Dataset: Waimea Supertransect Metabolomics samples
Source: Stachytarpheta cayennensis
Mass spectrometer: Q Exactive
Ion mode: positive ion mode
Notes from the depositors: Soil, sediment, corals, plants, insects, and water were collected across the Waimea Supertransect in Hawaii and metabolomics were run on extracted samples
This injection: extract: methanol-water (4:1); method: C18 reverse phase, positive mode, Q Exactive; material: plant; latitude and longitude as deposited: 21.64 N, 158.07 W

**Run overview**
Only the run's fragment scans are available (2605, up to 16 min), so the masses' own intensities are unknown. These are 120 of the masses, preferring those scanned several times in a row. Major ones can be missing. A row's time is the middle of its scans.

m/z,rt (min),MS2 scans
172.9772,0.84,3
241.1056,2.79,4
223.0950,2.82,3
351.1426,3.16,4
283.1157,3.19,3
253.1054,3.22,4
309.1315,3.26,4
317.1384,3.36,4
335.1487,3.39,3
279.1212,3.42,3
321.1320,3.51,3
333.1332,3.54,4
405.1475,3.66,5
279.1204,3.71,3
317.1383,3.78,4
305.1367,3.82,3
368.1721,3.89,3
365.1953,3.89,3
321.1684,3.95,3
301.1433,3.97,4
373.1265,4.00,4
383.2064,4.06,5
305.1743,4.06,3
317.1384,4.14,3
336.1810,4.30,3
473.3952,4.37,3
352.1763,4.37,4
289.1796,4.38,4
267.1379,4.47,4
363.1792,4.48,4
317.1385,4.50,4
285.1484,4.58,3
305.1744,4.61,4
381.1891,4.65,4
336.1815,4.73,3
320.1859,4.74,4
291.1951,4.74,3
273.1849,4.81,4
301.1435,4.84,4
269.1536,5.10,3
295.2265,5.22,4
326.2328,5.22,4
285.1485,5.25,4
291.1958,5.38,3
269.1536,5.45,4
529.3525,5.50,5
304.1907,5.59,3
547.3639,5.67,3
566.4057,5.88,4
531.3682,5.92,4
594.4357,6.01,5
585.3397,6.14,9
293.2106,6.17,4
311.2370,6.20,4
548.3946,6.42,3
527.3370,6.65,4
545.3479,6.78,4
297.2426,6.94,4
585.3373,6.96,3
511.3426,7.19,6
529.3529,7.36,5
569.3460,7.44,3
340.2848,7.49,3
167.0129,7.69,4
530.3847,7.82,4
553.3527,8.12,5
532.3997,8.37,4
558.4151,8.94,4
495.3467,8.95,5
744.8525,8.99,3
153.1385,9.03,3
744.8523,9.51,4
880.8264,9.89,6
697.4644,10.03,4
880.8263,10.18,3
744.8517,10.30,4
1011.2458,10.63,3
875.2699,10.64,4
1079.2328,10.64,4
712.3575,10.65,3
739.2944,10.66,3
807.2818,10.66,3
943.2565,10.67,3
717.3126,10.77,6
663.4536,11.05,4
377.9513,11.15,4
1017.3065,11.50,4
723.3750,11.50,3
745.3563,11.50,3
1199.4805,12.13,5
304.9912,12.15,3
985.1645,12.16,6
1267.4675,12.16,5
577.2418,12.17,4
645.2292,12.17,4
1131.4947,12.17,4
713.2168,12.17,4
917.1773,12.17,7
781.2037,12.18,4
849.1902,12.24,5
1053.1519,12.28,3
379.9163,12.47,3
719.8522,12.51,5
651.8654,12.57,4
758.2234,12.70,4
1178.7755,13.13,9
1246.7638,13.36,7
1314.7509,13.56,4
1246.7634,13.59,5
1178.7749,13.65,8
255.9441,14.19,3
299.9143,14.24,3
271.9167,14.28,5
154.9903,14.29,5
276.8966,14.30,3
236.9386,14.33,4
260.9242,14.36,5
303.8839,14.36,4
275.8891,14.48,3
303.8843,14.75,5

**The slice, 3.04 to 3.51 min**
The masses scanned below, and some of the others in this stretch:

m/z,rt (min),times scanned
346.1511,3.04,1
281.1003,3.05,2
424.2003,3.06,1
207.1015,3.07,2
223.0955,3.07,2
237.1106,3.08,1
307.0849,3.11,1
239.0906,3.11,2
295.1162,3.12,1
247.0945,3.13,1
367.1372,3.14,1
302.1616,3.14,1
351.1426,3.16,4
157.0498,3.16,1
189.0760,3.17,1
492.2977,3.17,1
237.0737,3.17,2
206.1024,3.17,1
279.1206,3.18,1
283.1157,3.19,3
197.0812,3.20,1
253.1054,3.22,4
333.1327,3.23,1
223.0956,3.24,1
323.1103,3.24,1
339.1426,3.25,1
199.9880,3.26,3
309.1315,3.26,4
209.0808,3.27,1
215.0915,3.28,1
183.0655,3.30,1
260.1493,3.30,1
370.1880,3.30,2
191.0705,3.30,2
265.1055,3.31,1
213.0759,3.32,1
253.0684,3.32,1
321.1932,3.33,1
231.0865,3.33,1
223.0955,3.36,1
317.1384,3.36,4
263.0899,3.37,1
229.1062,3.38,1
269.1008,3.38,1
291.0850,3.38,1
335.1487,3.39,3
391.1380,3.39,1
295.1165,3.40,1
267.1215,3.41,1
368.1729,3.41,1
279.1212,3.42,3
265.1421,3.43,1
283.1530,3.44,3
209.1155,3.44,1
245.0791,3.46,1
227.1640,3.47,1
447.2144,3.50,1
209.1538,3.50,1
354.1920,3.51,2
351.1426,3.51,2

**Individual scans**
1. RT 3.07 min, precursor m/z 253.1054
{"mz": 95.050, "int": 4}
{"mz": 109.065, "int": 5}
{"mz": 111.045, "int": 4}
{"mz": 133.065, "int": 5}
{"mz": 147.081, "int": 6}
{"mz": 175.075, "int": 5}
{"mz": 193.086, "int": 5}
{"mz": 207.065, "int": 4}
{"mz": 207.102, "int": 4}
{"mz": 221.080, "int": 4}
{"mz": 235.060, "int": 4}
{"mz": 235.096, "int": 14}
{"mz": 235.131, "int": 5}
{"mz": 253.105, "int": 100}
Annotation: Best ion formula, uncertain: C11H18NaO5+. Another ion of the same compound would help confirm this. Confidence 0.89.
Peak formulas, by exact mass: 95.050 = C6H7O+ | 109.065 = C7H9O+ | 111.045 = C6H7O2+ | 133.065 = C9H9O+ | 147.081 = C10H11O+ | 175.075 = C11H11O2+ | 193.086 = C11H13O3+ | 235.096 = C11H16NaO4+ | 253.105 = C11H18NaO5+ (precursor)

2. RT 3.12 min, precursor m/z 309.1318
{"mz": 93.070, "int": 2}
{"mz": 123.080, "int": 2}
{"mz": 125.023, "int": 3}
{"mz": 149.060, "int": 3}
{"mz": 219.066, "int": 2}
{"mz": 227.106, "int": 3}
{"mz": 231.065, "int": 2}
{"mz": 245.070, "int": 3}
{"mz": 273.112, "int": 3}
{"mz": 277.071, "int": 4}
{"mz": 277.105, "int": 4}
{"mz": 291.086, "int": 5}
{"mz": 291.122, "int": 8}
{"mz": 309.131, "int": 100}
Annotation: Precursor loses H2O to 291.122, CH4O to 277.105, 2 H2O to 273.112. Small ions: 93.070 C7H9+.

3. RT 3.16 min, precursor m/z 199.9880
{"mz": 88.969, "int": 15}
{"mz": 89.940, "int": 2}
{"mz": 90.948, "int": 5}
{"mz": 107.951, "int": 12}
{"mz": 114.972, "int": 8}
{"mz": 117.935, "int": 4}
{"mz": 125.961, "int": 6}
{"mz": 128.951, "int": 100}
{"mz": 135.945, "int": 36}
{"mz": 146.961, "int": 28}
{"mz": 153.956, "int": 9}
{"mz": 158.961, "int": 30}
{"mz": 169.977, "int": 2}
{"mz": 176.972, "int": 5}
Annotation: Likely inorganic or metal-containing ion. Confidence 0.80.

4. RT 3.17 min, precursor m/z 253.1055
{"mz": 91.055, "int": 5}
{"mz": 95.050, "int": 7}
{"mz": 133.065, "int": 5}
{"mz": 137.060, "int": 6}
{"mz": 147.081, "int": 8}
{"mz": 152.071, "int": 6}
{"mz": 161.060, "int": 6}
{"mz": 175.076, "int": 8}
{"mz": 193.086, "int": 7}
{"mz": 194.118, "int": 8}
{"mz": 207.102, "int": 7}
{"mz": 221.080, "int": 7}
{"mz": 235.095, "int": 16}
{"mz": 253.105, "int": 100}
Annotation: Best ion formula, uncertain: C11H18NaO5+. Another ion of the same compound would help confirm this. Confidence 0.85.
Peak formulas, by exact mass: 91.055 = C7H7+ | 95.050 = C6H7O+ | 133.065 = C9H9O+ | 137.060 = C8H9O2+ | 147.081 = C10H11O+ | 161.060 = C10H9O2+ | 175.076 = C11H11O2+ | 193.086 = C11H13O3+ | 221.080 = C10H14NaO4+ | 235.095 = C11H16NaO4+ | 253.105 = C11H18NaO5+ (precursor)

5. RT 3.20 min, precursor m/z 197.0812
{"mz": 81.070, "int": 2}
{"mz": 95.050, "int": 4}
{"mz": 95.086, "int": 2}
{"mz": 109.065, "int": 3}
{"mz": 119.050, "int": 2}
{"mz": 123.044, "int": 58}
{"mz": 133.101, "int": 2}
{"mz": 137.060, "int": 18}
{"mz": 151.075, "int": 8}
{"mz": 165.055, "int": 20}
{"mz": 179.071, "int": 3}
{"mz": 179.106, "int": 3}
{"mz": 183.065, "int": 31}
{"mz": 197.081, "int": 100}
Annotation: Composition C10H13O4+; not identified further. Confidence 1.00.
Peak formulas, by exact mass: 95.050 = C6H7O+ | 109.065 = C7H9O+ | 123.044 = C7H7O2+ | 137.060 = C8H9O2+ | 151.075 = C9H11O2+ | 165.055 = C9H9O3+ | 179.071 = C10H11O3+ | 183.065 = C9H11O4+ | 197.081 = C10H13O4+ (precursor)

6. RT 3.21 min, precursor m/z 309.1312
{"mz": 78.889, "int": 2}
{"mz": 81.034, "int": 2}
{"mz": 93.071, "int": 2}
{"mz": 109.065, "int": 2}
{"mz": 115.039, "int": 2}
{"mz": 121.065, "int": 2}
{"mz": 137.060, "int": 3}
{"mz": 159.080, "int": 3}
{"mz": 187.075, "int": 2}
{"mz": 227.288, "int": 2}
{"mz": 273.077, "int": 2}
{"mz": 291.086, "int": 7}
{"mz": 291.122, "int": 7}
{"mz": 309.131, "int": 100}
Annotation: Best ion formula, uncertain: C14H22NaO6+. Confidence 0.70.
Peak formulas, by exact mass: 81.034 = C5H5O+ | 93.071 = C7H9+ | 109.065 = C7H9O+ | 115.039 = C5H7O3+ | 121.065 = C8H9O+ | 137.060 = C8H9O2+ | 159.080 = C11H11O+ | 187.075 = C12H11O2+ | 291.122 = C14H20NaO5+ | 309.131 = C14H22NaO6+ (precursor)

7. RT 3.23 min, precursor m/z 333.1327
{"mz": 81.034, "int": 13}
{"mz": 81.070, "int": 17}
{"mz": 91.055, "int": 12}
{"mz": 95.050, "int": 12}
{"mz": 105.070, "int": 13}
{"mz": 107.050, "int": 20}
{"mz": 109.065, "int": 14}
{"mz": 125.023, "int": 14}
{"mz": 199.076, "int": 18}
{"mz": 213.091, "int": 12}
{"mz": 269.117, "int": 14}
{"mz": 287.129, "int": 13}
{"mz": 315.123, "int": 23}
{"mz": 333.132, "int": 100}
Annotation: Composition C18H21O6+; not identified further. Confidence 0.96.
Peak formulas, by exact mass: 81.034 = C5H5O+ | 81.070 = C6H9+ | 91.055 = C7H7+ | 95.050 = C6H7O+ | 105.070 = C8H9+ | 107.050 = C7H7O+ | 109.065 = C7H9O+ | 125.023 = C6H5O3+ | 199.076 = C13H11O2+ | 213.091 = C14H13O2+ | 269.117 = C17H17O3+ | 287.129 = C17H19O4+ | 315.123 = C18H19O5+ | 333.132 = C18H21O6+ (precursor)

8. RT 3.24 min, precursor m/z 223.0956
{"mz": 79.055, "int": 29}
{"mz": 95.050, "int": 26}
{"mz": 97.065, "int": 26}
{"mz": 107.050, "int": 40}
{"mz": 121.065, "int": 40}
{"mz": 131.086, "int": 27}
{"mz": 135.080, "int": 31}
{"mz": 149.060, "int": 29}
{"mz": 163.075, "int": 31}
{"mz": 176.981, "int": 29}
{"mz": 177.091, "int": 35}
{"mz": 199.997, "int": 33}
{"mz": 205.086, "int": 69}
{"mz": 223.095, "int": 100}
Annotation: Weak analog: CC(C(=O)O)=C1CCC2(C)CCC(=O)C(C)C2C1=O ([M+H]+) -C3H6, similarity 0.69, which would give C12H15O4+. Tentative formulas, best first: C12H15O4+ 0.87. If right, neutral C12H14O4, [M+H]+. Assuming C12H15O4+: assigned product ions: 205.086 C12H13O3+, 177.091 C11H13O2+, 163.075 C10H11O2+, 149.060 C9H9O2+, 135.080 C9H11O+, 131.086 C10H11+, 121.065 C8H9O+, 107.050 C7H7O+, 97.065 C6H9O+, 95.050 C6H7O+, 79.055 C6H7+. Precursor loses H2O to 205.086, CH2O2 to 177.091, C2H4O2 to 163.075.

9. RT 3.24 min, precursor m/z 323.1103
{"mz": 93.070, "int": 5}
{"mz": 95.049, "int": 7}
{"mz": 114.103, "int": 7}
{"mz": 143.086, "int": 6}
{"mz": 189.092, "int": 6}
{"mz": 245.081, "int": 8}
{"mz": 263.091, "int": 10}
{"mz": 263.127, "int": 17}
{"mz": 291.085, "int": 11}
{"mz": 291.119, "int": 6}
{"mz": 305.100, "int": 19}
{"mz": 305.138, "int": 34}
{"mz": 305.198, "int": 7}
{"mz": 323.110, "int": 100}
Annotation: Best ion formula, uncertain: C14H20NaO7+. Confidence 0.79.
Peak formulas, by exact mass: 93.070 = C7H9+ | 95.049 = C6H7O+ | 143.086 = C11H11+ | 189.092 = C12H13O2+ | 245.081 = C14H13O4+ | 263.091 = C12H16NaO5+ | 291.085 = C13H16NaO6+ | 305.100 = C14H18NaO6+ | 323.110 = C14H20NaO7+ (precursor)

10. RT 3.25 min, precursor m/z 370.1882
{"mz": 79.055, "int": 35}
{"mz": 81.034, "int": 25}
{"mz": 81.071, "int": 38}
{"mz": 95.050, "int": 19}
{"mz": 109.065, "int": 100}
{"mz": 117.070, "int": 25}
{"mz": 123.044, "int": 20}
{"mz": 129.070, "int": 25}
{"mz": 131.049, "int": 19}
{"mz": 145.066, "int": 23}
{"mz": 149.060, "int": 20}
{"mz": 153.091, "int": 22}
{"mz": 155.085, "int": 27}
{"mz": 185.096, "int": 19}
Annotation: Small ions: 155.085 C12H11+, 129.070 C10H9+, 123.044 C7H7O2+, 117.070 C9H9+, 109.065 C7H9O+, 95.050 C6H7O+, 81.071 C6H9+, 81.034 C5H5O+, 79.055 C6H7+.

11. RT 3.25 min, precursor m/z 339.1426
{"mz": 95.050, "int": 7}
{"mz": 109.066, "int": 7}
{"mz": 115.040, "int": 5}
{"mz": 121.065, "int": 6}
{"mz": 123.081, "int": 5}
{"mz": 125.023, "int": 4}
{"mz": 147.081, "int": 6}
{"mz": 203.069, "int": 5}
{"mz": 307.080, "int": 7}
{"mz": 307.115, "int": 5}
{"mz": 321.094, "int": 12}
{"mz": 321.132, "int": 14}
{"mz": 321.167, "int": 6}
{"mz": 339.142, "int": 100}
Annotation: Precursor loses H2O to 321.132. Small ions: 125.023 C6H5O3+, 123.081 C8H11O+, 121.065 C8H9O+, 115.040 C5H7O3+, 109.066 C7H9O+, 95.050 C6H7O+.

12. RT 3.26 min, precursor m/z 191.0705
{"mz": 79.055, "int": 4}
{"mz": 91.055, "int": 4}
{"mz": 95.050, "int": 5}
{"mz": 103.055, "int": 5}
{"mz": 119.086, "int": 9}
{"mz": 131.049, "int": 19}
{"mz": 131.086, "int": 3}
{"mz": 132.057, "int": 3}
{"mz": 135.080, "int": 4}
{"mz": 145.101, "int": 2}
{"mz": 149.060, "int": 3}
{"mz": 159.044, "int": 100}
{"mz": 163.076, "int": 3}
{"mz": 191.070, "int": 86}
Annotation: Level 3: related to the [M+H-H2O]+ ion of Sinapyl alcohol, COc1cc(C=CCO)cc(OC)c1O, with -H2 (-2.0157 Da). 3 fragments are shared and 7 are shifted. Ion formula C11H11O3+. The formula is firmer than the structure.
Peak formulas, by exact mass: 79.055 = C6H7+ | 91.055 = C7H7+ | 95.050 = C6H7O+ | 103.055 = C8H7+ | 119.086 = C9H11+ | 131.049 = C9H7O+ | 135.080 = C9H11O+ | 149.060 = C9H9O2+ | 159.044 = C10H7O2+ | 163.076 = C10H11O2+ | 191.070 = C11H11O3+ (precursor)

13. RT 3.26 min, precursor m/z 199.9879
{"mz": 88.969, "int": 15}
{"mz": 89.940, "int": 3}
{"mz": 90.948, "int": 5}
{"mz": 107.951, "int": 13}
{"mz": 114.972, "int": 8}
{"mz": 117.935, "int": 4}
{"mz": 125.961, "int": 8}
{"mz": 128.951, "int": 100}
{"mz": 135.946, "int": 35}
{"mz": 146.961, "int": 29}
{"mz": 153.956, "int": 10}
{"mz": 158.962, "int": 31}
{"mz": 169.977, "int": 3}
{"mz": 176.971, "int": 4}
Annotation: Likely inorganic or metal-containing ion. Confidence 0.80.

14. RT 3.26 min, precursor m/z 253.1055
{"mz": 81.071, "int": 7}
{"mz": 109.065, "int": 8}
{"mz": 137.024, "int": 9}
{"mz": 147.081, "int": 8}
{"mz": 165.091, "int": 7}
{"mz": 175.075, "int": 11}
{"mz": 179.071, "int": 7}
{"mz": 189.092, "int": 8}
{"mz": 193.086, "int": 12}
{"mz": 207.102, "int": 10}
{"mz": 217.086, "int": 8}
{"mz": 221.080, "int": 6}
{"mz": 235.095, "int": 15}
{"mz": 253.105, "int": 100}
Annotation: Best ion formula, uncertain: C11H18NaO5+. Another ion of the same compound would help confirm this. Confidence 0.81.
Peak formulas, by exact mass: 81.071 = C6H9+ | 109.065 = C7H9O+ | 137.024 = C7H5O3+ | 147.081 = C10H11O+ | 165.091 = C10H13O2+ | 175.075 = C11H11O2+ | 179.071 = C10H11O3+ | 193.086 = C11H13O3+ | 235.095 = C11H16NaO4+ | 253.105 = C11H18NaO5+ (precursor)

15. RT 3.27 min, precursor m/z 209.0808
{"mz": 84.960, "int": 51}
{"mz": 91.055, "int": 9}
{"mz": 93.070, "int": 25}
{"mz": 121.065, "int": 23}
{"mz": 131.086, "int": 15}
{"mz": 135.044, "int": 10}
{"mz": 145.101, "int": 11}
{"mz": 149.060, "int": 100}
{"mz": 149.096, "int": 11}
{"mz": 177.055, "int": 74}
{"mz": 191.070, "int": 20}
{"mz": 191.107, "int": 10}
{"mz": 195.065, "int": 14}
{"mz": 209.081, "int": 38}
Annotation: Composition C11H13O4+; not identified further. Confidence 1.00.
Peak formulas, by exact mass: 91.055 = C7H7+ | 93.070 = C7H9+ | 121.065 = C8H9O+ | 131.086 = C10H11+ | 135.044 = C8H7O2+ | 149.060 = C9H9O2+ | 177.055 = C10H9O3+ | 191.070 = C11H11O3+ | 195.065 = C10H11O4+ | 209.081 = C11H13O4+ (precursor)

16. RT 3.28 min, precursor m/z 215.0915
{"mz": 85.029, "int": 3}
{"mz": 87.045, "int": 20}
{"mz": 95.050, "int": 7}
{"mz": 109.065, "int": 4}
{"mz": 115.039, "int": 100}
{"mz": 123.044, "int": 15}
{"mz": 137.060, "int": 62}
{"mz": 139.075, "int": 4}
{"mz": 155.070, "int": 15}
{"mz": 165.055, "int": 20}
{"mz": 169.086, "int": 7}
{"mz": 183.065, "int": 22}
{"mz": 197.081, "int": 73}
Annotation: Composition C10H15O5+; not identified further. Confidence 1.00.
Peak formulas, by exact mass: 87.045 = C4H7O2+ | 95.050 = C6H7O+ | 109.065 = C7H9O+ | 115.039 = C5H7O3+ | 123.044 = C7H7O2+ | 137.060 = C8H9O2+ | 139.075 = C8H11O2+ | 155.070 = C8H11O3+ | 165.055 = C9H9O3+ | 169.086 = C9H13O3+ | 183.065 = C9H11O4+ | 197.081 = C10H13O4+

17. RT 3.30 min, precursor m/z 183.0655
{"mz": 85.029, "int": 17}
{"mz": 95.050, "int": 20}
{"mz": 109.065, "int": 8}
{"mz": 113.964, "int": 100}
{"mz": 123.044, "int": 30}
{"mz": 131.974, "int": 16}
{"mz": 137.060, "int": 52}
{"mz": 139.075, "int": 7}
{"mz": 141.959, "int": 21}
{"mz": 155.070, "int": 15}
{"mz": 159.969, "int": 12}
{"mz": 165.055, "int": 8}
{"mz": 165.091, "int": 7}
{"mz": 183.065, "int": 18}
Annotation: C9H11O4+; most likely C9H10O4 as [M+H]+. No structure assigned.

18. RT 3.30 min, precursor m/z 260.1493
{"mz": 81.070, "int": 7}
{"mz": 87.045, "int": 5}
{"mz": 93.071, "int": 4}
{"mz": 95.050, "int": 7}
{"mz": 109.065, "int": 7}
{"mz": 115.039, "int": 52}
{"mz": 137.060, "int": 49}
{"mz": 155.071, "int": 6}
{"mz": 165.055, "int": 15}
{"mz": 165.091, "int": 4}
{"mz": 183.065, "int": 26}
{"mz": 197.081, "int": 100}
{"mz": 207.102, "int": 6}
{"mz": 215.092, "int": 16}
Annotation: C12H22NO5+; most likely C12H18O5 as [M+NH4]+. No structure assigned. Confidence 0.96.
Peak formulas, by exact mass: 81.070 = C6H9+ | 87.045 = C4H7O2+ | 93.071 = C7H9+ | 95.050 = C6H7O+ | 109.065 = C7H9O+ | 115.039 = C5H7O3+ | 137.060 = C8H9O2+ | 155.071 = C8H11O3+ | 165.055 = C9H9O3+ | 165.091 = C10H13O2+ | 183.065 = C9H11O4+ | 197.081 = C10H13O4+ | 207.102 = C12H15O3+ | 215.092 = C10H15O5+

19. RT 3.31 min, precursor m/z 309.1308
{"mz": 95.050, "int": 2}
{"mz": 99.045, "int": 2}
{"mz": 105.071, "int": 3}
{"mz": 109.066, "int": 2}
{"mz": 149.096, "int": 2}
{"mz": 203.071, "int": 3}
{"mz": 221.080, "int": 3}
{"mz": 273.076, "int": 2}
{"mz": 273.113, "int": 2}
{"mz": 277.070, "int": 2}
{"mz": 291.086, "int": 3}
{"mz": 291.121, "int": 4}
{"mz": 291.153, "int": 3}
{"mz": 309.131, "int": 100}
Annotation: Best ion formula, uncertain: C14H22NaO6+. Confidence 0.83.
Peak formulas, by exact mass: 95.050 = C6H7O+ | 99.045 = C5H7O2+ | 105.071 = C8H9+ | 109.066 = C7H9O+ | 149.096 = C10H13O+ | 203.071 = C12H11O3+ | 221.080 = C12H13O4+ | 291.121 = C14H20NaO5+ | 309.131 = C14H22NaO6+ (precursor)

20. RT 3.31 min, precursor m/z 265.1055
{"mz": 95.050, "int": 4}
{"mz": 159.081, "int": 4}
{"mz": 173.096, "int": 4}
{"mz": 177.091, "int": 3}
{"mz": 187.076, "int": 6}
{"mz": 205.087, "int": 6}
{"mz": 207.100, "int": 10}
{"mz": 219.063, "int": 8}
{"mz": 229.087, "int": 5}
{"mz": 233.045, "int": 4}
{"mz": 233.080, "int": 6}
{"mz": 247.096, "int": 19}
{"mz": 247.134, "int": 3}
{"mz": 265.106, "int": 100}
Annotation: Elutes with scan 18, and the two masses fit one molecule, C12H18O5, as [M+NH4]+ there and [M+Na]+ here. The ion is then C12H18NaO5+.
Peak formulas, by exact mass: 95.050 = C6H7O+ | 159.081 = C11H11O+ | 173.096 = C12H13O+ | 177.091 = C11H13O2+ | 187.076 = C12H11O2+ | 205.087 = C12H13O3+ | 207.100 = C10H16NaO3+ | 219.063 = C10H12NaO4+ | 265.106 = C12H18NaO5+ (precursor)

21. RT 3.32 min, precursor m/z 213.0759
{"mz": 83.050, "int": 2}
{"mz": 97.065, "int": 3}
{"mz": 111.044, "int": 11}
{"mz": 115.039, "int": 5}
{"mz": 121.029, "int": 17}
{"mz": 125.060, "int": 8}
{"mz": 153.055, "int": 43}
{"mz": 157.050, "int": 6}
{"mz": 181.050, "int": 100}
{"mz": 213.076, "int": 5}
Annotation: C10H13O5+; most likely C10H12O5 as [M+H]+. No structure assigned. Confidence 0.86.
Peak formulas, by exact mass: 111.044 = C6H7O2+ | 115.039 = C5H7O3+ | 121.029 = C7H5O2+ | 125.060 = C7H9O2+ | 153.055 = C8H9O3+ | 157.050 = C7H9O4+ | 181.050 = C9H9O4+ | 213.076 = C10H13O5+ (precursor)

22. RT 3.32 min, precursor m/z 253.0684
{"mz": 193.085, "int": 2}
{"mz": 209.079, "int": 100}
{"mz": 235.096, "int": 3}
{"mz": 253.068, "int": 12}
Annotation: C10H14NaO6+; most likely C10H14O6 as [M+Na]+. No structure assigned. Confidence 0.89.
Peak formulas, by exact mass: 209.079 = C9H14NaO4+ | 253.068 = C10H14NaO6+ (precursor)
Ranked candidates for C10H14O6 [M+Na]+: 3,8-dioxodecanedioic acid, O=C(O)CC(=O)CCCCC(=O)CC(=O)O: 15% | other: 85%

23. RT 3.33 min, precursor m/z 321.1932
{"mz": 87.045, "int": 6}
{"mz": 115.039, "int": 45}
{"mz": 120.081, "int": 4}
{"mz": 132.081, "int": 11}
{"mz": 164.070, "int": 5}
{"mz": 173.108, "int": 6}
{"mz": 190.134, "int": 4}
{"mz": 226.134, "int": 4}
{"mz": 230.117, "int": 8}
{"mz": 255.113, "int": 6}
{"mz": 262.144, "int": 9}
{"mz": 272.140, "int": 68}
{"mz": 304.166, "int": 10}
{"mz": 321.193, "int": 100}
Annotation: Tentative formulas, best first: C16H25N4O3+ 0.76. If right, neutral C16H24N4O3, [M+H]+. Assuming C16H25N4O3+: peaks explained: 304.166 C16H22N3O3+, 272.140 C15H18N3O2+, 262.144 C15H20NO3+, 230.117 C14H16NO2+, 226.134 C14H16N3+, 190.134 C11H16N3+, 173.108 C11H13N2+, 164.070 C9H10NO2+, 132.081 C9H10N+, 120.081 C8H10N+, 115.039 C5H7O3+, 87.045 C4H7O2+.

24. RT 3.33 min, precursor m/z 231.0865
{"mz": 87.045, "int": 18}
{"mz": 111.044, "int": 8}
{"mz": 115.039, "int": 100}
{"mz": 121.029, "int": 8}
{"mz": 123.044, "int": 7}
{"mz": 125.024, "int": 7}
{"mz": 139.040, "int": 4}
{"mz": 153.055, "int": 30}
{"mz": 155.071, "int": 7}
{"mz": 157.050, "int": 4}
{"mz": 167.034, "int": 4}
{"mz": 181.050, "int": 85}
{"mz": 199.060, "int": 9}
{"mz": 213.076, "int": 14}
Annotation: Comes out with scan 22, and together they fit one molecule, C10H14O6, as [M+Na]+ there and [M+H]+ here. So this ion is probably C10H15O6+.
Peak formulas, by exact mass: 87.045 = C4H7O2+ | 111.044 = C6H7O2+ | 115.039 = C5H7O3+ | 121.029 = C7H5O2+ | 123.044 = C7H7O2+ | 125.024 = C6H5O3+ | 139.040 = C7H7O3+ | 153.055 = C8H9O3+ | 155.071 = C8H11O3+ | 157.050 = C7H9O4+ | 181.050 = C9H9O4+ | 199.060 = C9H11O5+ | 213.076 = C10H13O5+

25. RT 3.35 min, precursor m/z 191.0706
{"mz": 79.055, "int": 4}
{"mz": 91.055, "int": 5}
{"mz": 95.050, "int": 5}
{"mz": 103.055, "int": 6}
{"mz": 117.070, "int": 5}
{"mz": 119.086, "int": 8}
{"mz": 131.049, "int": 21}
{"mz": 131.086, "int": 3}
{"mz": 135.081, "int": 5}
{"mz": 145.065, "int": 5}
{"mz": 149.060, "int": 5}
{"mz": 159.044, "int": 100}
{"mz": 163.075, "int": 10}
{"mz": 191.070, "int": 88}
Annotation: Composition C11H11O3+; not identified further. Confidence 1.00.
Peak formulas, by exact mass: 91.055 = C7H7+ | 95.050 = C6H7O+ | 103.055 = C8H7+ | 117.070 = C9H9+ | 119.086 = C9H11+ | 131.049 = C9H7O+ | 135.081 = C9H11O+ | 145.065 = C10H9O+ | 149.060 = C9H9O2+ | 159.044 = C10H7O2+ | 163.075 = C10H11O2+ | 191.070 = C11H11O3+ (precursor)

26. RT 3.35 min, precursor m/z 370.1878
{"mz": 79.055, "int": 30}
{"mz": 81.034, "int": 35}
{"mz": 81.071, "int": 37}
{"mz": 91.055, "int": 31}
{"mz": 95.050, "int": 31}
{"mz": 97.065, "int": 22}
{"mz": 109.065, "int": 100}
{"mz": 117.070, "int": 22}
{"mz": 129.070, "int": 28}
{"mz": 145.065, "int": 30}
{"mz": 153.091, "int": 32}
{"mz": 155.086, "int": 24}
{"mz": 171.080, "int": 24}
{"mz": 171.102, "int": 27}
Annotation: Best ion formula, uncertain: C18H28NO7+. A better scan would help confirm this. Confidence 0.62.
Peak formulas, by exact mass: 79.055 = C6H7+ | 81.034 = C5H5O+ | 81.071 = C6H9+ | 91.055 = C7H7+ | 95.050 = C6H7O+ | 97.065 = C6H9O+ | 109.065 = C7H9O+ | 117.070 = C9H9+ | 129.070 = C10H9+ | 145.065 = C10H9O+ | 153.091 = C9H13O2+ | 155.086 = C12H11+ | 171.080 = C12H11O+ | 171.102 = C9H15O3+

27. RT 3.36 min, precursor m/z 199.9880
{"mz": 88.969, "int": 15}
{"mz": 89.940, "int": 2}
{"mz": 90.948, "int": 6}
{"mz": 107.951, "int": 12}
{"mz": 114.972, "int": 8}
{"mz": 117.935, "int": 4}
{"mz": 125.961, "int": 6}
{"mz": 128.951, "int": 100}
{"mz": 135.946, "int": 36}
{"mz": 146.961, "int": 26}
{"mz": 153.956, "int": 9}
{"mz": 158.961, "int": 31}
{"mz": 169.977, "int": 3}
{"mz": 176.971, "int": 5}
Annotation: Likely inorganic or metal-containing ion. Confidence 0.80.

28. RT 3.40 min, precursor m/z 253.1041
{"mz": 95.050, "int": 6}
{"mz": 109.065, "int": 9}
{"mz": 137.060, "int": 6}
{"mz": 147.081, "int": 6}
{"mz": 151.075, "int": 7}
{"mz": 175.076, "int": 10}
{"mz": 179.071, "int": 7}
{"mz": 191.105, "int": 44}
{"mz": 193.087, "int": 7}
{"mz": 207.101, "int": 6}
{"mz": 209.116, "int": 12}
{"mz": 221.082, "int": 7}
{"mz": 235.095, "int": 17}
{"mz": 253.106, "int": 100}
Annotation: C11H18NaO5+; most likely C11H18O5 as [M+Na]+. No structure assigned. Confidence 0.92.
Peak formulas, by exact mass: 95.050 = C6H7O+ | 109.065 = C7H9O+ | 137.060 = C8H9O2+ | 147.081 = C10H11O+ | 151.075 = C9H11O2+ | 175.076 = C11H11O2+ | 179.071 = C10H11O3+ | 191.105 = C10H16NaO2+ | 193.087 = C11H13O3+ | 209.116 = C10H18NaO3+ | 235.095 = C11H16NaO4+ | 253.106 = C11H18NaO5+ (precursor)

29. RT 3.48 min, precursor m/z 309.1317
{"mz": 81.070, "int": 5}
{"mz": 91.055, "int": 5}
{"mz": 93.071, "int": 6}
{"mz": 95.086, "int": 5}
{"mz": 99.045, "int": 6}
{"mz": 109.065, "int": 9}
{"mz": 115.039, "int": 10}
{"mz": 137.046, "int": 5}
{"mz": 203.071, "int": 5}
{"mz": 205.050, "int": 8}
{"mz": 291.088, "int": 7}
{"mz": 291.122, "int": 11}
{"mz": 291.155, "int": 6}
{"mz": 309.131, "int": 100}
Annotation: Best ion formula, uncertain: C14H22NaO6+. The call may need more than this one scan. Confidence 0.71.
Peak formulas, by exact mass: 81.070 = C6H9+ | 91.055 = C7H7+ | 93.071 = C7H9+ | 95.086 = C7H11+ | 99.045 = C5H7O2+ | 109.065 = C7H9O+ | 115.039 = C5H7O3+ | 203.071 = C12H11O3+ | 291.122 = C14H20NaO5+ | 309.131 = C14H22NaO6+ (precursor)

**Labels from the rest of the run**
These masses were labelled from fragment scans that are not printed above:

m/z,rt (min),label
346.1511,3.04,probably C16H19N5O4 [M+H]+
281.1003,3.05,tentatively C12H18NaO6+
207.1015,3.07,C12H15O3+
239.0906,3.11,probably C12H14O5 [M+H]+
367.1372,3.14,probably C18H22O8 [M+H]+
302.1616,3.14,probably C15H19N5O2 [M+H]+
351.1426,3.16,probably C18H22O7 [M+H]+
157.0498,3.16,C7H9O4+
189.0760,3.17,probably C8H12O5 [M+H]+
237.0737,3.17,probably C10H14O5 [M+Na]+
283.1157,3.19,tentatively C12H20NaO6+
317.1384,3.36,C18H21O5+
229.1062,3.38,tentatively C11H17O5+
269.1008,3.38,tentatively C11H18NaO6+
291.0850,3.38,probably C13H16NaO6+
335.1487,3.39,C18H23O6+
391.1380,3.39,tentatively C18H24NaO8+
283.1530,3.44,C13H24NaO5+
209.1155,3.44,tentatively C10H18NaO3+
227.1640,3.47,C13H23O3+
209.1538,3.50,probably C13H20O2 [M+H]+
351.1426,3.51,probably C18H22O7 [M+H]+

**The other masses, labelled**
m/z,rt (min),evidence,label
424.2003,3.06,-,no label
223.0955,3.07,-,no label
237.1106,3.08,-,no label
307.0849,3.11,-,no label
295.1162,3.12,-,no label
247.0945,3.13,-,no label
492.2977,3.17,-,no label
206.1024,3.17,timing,probably [M+NH4]+ of the molecule that gives 189.0760 (C8H12O5)
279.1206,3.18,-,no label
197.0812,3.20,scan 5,C10H13O4+
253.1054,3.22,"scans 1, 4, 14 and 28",probably C11H18O5 [M+Na]+
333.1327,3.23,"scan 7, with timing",probably [M+H-H2O]+ of the molecule that gives 351.1426 (C18H22O7)
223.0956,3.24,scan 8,no label
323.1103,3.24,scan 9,tentatively C14H20NaO7+
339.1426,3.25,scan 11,no label
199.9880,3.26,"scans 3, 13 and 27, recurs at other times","probably an inorganic or metal-containing ion (perhaps background, or a peak's tail)"
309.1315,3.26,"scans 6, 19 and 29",tentatively C14H22NaO6+
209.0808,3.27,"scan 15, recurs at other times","C11H13O4+ (perhaps background, or a peak's tail)"
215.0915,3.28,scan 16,C10H15O5+
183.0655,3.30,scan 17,probably C9H10O4 [M+H]+
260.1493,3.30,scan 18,probably C12H18O5 [M+NH4]+
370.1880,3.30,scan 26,tentatively C18H28NO7+
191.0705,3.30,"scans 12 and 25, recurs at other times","C11H11O3+ (perhaps background, or a peak's tail)"
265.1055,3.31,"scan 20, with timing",probably [M+Na]+ of the molecule that gives 260.1493 (C12H18O5)
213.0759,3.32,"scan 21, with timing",probably [M+H-H2O]+ of the molecule that gives 231.0865 (C10H14O6)
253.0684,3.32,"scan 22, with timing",probably [M+Na]+ of the molecule that gives 231.0865 (C10H14O6)
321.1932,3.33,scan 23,no label
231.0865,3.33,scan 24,probably C10H14O6 [M+H]+
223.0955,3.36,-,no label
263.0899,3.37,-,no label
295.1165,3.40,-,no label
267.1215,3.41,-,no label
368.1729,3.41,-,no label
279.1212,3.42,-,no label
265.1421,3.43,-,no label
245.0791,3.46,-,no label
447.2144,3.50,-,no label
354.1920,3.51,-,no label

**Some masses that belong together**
- At 3.16 min, 2 masses probably come from one molecule, C18H22O7: 351.1426 [M+H]+ and 333.1327 [M+H-H2O]+.
- At 3.17 min, 2 masses probably come from one molecule, C8H12O5: 189.0760 [M+H]+ and 206.1024 [M+NH4]+.
- At 3.30 min, 2 masses probably come from one molecule, C12H18O5: 260.1493 [M+NH4]+ and 265.1055 [M+Na]+.
- At 3.33 min, 3 masses probably come from one molecule, C10H14O6: 231.0865 [M+H]+, 253.0684 [M+Na]+ and 213.0759 [M+H-H2O]+.